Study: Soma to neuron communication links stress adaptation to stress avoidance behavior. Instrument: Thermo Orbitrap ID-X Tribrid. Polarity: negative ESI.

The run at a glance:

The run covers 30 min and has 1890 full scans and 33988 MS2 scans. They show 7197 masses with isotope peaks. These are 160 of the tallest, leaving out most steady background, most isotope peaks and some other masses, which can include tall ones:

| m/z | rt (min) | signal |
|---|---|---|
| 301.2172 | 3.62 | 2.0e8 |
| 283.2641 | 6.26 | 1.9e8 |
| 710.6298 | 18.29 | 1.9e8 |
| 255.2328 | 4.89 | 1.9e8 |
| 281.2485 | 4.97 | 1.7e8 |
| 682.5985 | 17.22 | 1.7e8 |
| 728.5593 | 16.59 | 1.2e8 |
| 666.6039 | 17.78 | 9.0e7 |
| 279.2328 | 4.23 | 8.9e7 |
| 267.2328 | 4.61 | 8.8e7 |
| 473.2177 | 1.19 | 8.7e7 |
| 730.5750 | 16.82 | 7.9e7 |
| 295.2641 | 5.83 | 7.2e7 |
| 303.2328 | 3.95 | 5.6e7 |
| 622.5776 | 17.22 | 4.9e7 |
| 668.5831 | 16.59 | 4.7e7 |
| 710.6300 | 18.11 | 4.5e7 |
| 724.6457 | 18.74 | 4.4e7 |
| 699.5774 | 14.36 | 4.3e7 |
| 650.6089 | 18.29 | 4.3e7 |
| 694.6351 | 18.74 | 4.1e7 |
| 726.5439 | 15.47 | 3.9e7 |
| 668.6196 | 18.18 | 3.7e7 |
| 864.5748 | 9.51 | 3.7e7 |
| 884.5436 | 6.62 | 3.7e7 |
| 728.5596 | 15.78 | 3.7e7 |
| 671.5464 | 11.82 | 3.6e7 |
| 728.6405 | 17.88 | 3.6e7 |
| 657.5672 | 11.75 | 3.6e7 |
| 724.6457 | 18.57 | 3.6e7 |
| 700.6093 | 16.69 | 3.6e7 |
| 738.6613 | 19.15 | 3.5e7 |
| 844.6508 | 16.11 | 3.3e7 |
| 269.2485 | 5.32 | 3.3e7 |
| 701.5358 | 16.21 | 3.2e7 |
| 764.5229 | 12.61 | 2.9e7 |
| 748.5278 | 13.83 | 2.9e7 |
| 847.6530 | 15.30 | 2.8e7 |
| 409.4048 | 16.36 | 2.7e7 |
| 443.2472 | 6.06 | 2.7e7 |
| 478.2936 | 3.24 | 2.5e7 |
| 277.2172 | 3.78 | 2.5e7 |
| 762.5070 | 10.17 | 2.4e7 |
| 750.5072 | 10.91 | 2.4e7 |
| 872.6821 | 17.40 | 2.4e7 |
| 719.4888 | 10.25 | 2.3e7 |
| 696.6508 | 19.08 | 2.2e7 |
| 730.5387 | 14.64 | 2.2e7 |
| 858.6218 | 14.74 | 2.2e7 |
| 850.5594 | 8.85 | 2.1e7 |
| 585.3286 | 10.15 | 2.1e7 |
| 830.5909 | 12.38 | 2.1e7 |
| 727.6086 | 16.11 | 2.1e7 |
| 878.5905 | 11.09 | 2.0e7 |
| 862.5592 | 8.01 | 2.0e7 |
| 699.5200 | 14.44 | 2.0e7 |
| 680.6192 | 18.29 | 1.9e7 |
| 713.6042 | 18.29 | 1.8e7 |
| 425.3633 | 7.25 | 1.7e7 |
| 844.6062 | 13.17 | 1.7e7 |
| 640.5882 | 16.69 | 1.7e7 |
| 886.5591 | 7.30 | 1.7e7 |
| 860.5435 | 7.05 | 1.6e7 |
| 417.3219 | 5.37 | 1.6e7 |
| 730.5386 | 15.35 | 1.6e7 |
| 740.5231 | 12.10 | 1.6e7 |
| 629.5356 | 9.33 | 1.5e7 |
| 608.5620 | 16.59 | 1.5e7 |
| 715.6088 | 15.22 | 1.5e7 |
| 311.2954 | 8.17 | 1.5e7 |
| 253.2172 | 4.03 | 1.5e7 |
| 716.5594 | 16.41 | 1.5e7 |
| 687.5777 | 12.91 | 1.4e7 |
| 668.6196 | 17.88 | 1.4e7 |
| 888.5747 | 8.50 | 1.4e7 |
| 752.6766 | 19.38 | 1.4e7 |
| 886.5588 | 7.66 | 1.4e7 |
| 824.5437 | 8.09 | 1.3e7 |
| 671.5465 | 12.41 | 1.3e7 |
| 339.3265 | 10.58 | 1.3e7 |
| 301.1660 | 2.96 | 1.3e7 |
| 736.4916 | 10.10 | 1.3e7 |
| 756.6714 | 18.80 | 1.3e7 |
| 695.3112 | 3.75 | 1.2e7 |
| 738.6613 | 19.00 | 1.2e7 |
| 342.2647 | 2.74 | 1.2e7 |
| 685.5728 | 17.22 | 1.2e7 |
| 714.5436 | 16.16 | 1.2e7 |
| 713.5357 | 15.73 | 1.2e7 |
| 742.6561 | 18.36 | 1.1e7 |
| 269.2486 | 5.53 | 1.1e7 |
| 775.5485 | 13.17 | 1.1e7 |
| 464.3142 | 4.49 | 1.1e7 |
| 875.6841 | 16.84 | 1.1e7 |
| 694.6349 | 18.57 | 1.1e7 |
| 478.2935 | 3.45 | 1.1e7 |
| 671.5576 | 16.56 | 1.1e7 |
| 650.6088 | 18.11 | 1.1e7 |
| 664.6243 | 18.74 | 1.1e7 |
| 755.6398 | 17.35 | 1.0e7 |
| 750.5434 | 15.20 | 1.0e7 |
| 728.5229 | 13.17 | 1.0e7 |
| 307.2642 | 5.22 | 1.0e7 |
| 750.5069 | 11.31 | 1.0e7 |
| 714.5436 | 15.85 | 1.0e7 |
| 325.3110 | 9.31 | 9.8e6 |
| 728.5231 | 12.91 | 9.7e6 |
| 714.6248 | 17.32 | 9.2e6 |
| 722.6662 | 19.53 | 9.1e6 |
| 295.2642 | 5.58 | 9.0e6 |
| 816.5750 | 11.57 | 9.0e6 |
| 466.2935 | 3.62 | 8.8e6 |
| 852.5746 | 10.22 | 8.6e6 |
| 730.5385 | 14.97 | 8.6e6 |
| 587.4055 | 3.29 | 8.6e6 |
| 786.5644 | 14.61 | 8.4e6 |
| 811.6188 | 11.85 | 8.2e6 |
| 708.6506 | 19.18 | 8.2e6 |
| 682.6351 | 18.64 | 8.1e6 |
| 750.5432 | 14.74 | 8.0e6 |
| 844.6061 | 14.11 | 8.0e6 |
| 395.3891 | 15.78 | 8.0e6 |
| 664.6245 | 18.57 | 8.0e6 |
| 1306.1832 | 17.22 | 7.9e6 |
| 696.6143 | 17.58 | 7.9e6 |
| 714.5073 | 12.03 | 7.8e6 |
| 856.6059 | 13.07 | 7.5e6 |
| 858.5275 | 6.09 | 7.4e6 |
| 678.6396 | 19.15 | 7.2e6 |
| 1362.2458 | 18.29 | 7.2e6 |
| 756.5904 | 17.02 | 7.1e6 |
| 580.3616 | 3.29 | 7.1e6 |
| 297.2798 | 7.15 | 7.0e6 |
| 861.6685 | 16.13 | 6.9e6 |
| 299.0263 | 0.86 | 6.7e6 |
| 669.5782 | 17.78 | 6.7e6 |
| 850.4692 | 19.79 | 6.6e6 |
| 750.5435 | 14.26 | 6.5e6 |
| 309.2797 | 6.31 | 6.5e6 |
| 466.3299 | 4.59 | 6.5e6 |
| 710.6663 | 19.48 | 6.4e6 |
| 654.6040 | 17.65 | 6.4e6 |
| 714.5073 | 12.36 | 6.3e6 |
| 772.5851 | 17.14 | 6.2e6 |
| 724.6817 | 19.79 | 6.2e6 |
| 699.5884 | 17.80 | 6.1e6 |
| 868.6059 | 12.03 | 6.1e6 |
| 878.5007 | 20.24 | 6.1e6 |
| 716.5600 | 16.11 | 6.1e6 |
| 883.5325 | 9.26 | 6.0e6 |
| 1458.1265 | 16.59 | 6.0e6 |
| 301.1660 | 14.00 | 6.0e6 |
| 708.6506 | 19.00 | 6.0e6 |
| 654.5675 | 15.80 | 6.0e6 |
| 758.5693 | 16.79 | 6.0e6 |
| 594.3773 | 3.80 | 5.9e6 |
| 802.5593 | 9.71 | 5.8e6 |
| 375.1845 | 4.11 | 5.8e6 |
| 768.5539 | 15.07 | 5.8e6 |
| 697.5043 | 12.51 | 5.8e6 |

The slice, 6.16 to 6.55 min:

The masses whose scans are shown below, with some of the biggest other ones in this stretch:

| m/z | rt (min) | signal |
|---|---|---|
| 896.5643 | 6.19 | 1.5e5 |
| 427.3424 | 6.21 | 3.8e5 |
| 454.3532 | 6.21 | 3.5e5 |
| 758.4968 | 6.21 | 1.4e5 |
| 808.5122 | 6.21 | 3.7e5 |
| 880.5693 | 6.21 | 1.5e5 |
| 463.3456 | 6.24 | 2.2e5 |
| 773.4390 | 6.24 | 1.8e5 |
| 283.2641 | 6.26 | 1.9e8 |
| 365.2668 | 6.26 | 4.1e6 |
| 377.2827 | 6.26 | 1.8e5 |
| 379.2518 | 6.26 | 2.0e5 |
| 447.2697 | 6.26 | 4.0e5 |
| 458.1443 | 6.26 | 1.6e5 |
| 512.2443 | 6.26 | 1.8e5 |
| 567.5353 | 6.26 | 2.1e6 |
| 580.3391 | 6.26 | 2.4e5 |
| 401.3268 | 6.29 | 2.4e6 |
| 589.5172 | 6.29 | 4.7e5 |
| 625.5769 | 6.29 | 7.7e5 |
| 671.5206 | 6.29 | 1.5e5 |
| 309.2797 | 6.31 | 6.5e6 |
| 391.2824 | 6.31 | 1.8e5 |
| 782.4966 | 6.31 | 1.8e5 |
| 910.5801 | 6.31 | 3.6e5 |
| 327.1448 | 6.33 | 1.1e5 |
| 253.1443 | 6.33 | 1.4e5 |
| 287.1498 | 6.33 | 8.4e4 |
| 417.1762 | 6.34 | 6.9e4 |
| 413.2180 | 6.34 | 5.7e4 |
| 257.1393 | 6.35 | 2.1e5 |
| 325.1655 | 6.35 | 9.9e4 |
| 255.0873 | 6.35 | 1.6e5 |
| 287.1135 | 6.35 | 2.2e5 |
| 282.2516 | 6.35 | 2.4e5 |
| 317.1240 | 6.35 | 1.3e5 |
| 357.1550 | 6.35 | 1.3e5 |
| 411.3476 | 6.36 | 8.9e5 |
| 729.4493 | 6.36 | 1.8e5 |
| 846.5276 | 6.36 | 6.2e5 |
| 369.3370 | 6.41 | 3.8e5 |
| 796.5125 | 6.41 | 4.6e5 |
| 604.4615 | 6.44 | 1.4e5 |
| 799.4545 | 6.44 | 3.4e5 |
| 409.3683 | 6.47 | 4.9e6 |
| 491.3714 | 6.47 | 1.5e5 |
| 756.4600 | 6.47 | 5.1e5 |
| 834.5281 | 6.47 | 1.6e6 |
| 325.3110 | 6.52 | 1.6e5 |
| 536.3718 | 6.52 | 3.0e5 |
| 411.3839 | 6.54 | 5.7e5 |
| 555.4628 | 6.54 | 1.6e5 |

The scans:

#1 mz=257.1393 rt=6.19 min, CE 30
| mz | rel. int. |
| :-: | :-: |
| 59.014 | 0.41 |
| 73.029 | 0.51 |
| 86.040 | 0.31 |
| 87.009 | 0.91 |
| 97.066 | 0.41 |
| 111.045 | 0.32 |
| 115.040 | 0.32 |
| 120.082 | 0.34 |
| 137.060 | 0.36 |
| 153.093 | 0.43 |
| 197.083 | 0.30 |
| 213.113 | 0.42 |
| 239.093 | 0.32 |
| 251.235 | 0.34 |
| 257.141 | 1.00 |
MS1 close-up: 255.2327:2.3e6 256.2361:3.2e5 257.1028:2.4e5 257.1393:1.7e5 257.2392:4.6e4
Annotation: The ion is C13H21O5-. Estimated probability 0.95.
Peaks:
- 59.014 = C2H3O2- loss of C11H18O3
- 73.029 = C3H5O2- loss of C10H16O3
- 87.009 = C3H3O3- loss of C10H18O2
- 97.066 = C6H9O- loss of C7H12O4
- 111.045 = C6H7O2- loss of C7H14O3
- 115.040 = C5H7O3- loss of C8H14O2
- 137.060 = C8H9O2- loss of C5H12O3
- 153.093 = C9H13O2- loss of C4H8O3
- 197.083 = C10H13O4- loss of C3H8O
- 213.113 = C11H17O4- loss of C2H4O
- 257.141 = precursor

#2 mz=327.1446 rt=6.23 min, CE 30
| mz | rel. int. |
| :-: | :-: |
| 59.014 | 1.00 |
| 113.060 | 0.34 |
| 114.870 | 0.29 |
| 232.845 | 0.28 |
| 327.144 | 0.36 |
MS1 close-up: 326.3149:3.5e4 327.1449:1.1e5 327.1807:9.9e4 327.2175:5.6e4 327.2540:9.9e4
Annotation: The ion is C16H23O7-. Estimated probability 0.92.
Peaks:
- 59.014 = C2H3O2-
- 113.060 = C6H9O2-
- 327.144 = precursor

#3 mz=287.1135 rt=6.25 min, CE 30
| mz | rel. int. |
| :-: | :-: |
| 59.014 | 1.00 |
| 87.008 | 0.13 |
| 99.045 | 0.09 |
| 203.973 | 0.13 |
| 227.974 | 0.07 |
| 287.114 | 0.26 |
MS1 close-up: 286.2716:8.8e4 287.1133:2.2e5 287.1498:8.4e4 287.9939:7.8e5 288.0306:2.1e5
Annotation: Ion formula probably C13H19O7-. Estimated probability 0.56.
Peaks:
- 59.014 = C2H3O2-
- 87.008 = C3H3O3-
- 99.045 = C5H7O2- loss of C8H12O5
- 287.114 = precursor

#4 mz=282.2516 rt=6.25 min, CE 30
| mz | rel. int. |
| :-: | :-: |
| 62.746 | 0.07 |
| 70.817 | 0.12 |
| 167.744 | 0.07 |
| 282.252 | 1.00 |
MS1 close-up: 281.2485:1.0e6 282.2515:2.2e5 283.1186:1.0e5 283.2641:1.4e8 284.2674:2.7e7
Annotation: Ion formula probably C18H33O2-. The selected precursor is its M+1 isotope peak.

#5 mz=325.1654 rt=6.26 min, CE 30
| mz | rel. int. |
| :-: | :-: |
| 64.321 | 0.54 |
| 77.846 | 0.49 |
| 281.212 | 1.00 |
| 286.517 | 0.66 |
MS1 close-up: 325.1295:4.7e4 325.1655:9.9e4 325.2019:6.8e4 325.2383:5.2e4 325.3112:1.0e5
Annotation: Ion formula probably C17H25O6-. This ion alone may not settle the call. The spectrum may be mixed.

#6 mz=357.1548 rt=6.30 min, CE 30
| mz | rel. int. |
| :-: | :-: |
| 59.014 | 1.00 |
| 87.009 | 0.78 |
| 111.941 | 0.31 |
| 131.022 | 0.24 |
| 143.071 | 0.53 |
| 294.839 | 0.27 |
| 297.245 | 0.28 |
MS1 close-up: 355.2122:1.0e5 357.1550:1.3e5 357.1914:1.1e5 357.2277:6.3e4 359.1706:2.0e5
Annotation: The ion is C17H25O8-. Estimated probability 0.96.
Peaks:
- 59.014 = C2H3O2-
- 87.009 = C3H3O3-
- 143.071 = C7H11O3-

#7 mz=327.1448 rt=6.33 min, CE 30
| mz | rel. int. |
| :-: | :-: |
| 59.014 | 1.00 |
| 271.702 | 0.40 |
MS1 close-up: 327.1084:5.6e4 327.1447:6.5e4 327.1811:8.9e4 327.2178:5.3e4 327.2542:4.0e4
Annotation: The ion is C16H23O7-. A better scan would help confirm this. Estimated probability 0.92. The spectrum may be mixed.
Peaks:
- 59.014 = C2H3O2-

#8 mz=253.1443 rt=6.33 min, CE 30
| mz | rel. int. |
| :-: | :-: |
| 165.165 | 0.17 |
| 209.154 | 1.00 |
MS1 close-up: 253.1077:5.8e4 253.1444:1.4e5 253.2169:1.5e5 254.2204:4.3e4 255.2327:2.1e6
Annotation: Tentatively C=C1C(=O)OC(CCCCCCCC)C1C(=O)O or a related isomer (C14H22O4, [M-H]-). Estimated probability 0.69. The spectrum may be mixed.
Peaks:
- 165.165 = C12H21- loss of C2O4
- 209.154 = C13H21O2- loss of CO2
Chance of each structure for C14H22O4 [M-H]-:
- C=C1C(=O)OC(CCCCCCCC)C1C(=O)O (10%)
- not listed (90%)

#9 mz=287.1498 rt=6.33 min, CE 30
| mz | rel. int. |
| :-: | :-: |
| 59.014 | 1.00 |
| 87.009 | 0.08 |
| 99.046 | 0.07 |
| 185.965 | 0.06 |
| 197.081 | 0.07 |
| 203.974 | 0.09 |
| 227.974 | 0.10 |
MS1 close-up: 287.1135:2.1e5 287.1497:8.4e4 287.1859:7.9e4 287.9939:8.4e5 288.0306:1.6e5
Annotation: Ion formula probably C14H23O6-. Estimated probability 0.57. The spectrum may be mixed.
Peaks:
- 59.014 = C2H3O2-
- 87.009 = C3H3O3-
- 99.046 = C5H7O2- loss of C9H16O4
- 197.081 = C10H13O4- loss of C4H10O2

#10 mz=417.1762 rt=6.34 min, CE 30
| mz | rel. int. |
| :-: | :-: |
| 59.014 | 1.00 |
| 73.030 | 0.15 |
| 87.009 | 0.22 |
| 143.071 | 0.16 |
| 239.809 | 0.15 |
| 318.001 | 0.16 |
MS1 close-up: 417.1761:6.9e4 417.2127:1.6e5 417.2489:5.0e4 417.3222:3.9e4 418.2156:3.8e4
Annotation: No annotation. The spectrum may be mixed.

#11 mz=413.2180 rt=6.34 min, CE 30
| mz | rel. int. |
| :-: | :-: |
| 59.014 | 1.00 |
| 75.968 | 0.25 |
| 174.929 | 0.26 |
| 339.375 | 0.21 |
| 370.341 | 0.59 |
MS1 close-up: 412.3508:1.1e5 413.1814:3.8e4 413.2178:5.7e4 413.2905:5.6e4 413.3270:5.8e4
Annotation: The ion is C21H33O8-. A better scan would help confirm this. Some main peaks are unassigned, so the spectrum may be mixed. The spectrum may be mixed.

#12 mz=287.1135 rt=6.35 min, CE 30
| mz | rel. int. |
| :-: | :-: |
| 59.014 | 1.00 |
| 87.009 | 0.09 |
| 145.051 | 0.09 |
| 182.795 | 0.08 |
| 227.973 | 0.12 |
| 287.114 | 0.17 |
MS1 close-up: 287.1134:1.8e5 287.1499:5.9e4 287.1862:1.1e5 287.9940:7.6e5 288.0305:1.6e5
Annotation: Ion formula probably C13H19O7-. Estimated probability 0.56. The spectrum may be mixed.
Peaks:
- 59.014 = C2H3O2-
- 87.009 = C3H3O3-
- 145.051 = C6H9O4- loss of C7H10O3
- 287.114 = precursor

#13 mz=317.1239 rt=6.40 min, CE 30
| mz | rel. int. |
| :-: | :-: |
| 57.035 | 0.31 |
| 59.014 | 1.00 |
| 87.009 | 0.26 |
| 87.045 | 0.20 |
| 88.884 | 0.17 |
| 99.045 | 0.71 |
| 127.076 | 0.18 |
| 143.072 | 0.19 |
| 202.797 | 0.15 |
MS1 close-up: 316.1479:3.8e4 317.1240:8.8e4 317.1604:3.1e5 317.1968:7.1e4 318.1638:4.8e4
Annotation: Ion formula probably C14H21O8-. Estimated probability 0.57. The spectrum may be mixed.
Peaks:
- 57.035 = C3H5O-
- 59.014 = C2H3O2-
- 87.009 = C3H3O3-
- 87.045 = C4H7O2-
- 99.045 = C5H7O2-
- 127.076 = C7H11O2- loss of C7H10O6
- 143.072 = C7H11O3- loss of C7H10O5

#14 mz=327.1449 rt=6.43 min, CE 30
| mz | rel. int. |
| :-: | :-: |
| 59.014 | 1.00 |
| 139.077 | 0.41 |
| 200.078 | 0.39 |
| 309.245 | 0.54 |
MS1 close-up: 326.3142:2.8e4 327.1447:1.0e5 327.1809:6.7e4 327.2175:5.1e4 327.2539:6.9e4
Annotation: The ion is C16H23O7-. A better scan would help confirm this. Estimated probability 0.92. The spectrum may be mixed.
Peaks:
- 59.014 = C2H3O2-
- 139.077 = C8H11O2- loss of C8H12O5

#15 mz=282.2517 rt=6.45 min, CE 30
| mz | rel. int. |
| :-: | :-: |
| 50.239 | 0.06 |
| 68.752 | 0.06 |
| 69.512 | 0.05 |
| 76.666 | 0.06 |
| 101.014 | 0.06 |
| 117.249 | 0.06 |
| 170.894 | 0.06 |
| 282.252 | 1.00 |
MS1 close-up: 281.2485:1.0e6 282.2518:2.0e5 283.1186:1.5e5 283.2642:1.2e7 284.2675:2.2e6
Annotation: Ion formula probably C18H33O2-. The selected precursor is its M+1 isotope peak.

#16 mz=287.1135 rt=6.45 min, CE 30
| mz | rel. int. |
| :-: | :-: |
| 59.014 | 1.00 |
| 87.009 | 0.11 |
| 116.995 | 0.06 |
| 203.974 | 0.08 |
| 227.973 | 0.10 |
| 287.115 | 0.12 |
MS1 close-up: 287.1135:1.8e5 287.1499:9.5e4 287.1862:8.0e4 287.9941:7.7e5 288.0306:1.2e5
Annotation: Ion formula probably C13H19O7-. Estimated probability 0.56. The spectrum may be mixed.
Peaks:
- 59.014 = C2H3O2-
- 87.009 = C3H3O3-
- 287.115 = precursor

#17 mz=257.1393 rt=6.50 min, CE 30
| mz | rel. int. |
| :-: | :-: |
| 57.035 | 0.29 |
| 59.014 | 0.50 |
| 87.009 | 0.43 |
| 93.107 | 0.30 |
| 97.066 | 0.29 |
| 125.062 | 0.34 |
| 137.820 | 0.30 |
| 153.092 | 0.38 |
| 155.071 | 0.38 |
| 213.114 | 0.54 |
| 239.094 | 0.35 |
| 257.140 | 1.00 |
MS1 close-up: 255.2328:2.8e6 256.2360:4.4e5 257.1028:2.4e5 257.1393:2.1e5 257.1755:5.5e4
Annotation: The ion is C13H21O5-. Estimated probability 1.00. The spectrum may be mixed.
Peaks:
- 57.035 = C3H5O-
- 59.014 = C2H3O2- loss of C11H18O3
- 87.009 = C3H3O3- loss of C10H18O2
- 97.066 = C6H9O- loss of C7H12O4
- 153.092 = C9H13O2- loss of C4H8O3
- 155.071 = C8H11O3- loss of C5H10O2
- 257.140 = precursor

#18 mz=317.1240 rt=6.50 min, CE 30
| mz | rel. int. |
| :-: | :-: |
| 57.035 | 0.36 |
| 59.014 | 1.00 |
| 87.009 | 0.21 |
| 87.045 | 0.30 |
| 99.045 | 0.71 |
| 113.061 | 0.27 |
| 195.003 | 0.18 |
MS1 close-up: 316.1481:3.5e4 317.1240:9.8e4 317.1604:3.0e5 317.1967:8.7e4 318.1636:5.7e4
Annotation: Ion formula probably C14H21O8-. Estimated probability 0.57. The spectrum may be mixed.
Peaks:
- 57.035 = C3H5O-
- 59.014 = C2H3O2-
- 87.009 = C3H3O3-
- 87.045 = C4H7O2-
- 99.045 = C5H7O2-
- 113.061 = C6H9O2-

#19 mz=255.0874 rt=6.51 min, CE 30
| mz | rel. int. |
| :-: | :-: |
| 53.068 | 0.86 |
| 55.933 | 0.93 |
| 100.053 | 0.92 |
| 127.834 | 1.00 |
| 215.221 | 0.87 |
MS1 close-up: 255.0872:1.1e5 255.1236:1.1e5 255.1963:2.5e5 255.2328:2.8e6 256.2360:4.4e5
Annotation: Ion formula probably C12H15O6-. A better scan would help confirm this. The spectrum may be mixed.

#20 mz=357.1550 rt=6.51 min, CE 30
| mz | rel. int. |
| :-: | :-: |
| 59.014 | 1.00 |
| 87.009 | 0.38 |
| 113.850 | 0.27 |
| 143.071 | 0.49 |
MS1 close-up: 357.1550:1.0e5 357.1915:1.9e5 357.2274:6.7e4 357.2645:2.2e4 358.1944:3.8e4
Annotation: The ion is C17H25O8-. A better scan would help confirm this. Estimated probability 0.95. The spectrum may be mixed.
Peaks:
- 59.014 = C2H3O2-
- 87.009 = C3H3O3-
- 143.071 = C7H11O3-

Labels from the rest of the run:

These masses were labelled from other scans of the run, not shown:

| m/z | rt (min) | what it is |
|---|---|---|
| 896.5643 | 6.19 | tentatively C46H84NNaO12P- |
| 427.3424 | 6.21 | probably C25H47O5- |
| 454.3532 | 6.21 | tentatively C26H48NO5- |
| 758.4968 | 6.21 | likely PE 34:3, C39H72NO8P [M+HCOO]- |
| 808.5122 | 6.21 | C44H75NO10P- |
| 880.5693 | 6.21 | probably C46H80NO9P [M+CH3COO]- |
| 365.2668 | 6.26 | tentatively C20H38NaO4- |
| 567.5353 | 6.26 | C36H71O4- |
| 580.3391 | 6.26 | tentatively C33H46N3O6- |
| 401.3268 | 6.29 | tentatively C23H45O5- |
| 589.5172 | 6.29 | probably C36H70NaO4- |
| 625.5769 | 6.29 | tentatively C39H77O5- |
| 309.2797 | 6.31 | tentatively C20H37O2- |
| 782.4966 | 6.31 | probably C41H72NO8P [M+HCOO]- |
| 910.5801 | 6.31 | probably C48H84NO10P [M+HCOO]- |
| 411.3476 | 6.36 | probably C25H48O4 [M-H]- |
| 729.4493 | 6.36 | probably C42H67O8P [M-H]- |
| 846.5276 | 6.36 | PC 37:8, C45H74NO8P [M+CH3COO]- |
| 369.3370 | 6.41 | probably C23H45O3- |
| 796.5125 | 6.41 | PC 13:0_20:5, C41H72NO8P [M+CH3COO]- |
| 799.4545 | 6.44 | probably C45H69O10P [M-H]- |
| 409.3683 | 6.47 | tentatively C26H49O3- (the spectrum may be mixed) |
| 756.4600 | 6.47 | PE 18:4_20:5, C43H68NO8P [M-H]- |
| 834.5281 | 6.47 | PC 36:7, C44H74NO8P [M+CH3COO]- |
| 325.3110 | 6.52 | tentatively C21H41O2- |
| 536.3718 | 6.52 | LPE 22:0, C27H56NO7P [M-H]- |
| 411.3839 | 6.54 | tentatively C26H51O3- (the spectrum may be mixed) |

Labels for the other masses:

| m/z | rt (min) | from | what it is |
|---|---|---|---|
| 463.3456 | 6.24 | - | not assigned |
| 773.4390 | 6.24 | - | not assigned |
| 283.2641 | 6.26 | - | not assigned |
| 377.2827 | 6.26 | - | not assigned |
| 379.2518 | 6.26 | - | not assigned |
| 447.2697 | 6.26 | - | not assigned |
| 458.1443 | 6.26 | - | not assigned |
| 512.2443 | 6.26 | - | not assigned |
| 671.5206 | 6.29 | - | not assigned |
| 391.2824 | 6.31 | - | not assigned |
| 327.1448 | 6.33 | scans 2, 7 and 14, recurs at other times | C16H23O7- (perhaps background, or a peak's tail) |
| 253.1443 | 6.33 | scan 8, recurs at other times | tentatively C=C1C(=O)OC(CCCCCCCC)C1C(=O)O or an isomer, C14H22O4 [M-H]- (the spectrum may be mixed) (perhaps background, or a peak's tail) |
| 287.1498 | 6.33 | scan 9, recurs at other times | tentatively C14H23O6- (the spectrum may be mixed) (perhaps background, or a peak's tail) |
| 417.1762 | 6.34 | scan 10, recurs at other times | not assigned (perhaps background, or a peak's tail) |
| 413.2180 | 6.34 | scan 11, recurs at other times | probably C21H33O8- (the spectrum may be mixed) (perhaps background, or a peak's tail) |
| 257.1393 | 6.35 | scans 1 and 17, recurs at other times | C13H21O5- (perhaps background, or a peak's tail) |
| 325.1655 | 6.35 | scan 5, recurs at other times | tentatively C17H25O6- (the spectrum may be mixed) (perhaps background, or a peak's tail) |
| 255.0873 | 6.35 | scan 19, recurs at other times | tentatively C12H15O6- (the spectrum may be mixed) (perhaps background, or a peak's tail) |
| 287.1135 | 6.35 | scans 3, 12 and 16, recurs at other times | tentatively C13H19O7- (perhaps background, or a peak's tail) |
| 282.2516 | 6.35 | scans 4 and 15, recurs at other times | perhaps an isotope peak of C18H33O2- (perhaps background, or a peak's tail) |
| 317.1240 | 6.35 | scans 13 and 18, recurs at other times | tentatively C14H21O8- (the spectrum may be mixed) (perhaps background, or a peak's tail) |
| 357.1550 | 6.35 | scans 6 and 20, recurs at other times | C17H25O8- (perhaps background, or a peak's tail) |
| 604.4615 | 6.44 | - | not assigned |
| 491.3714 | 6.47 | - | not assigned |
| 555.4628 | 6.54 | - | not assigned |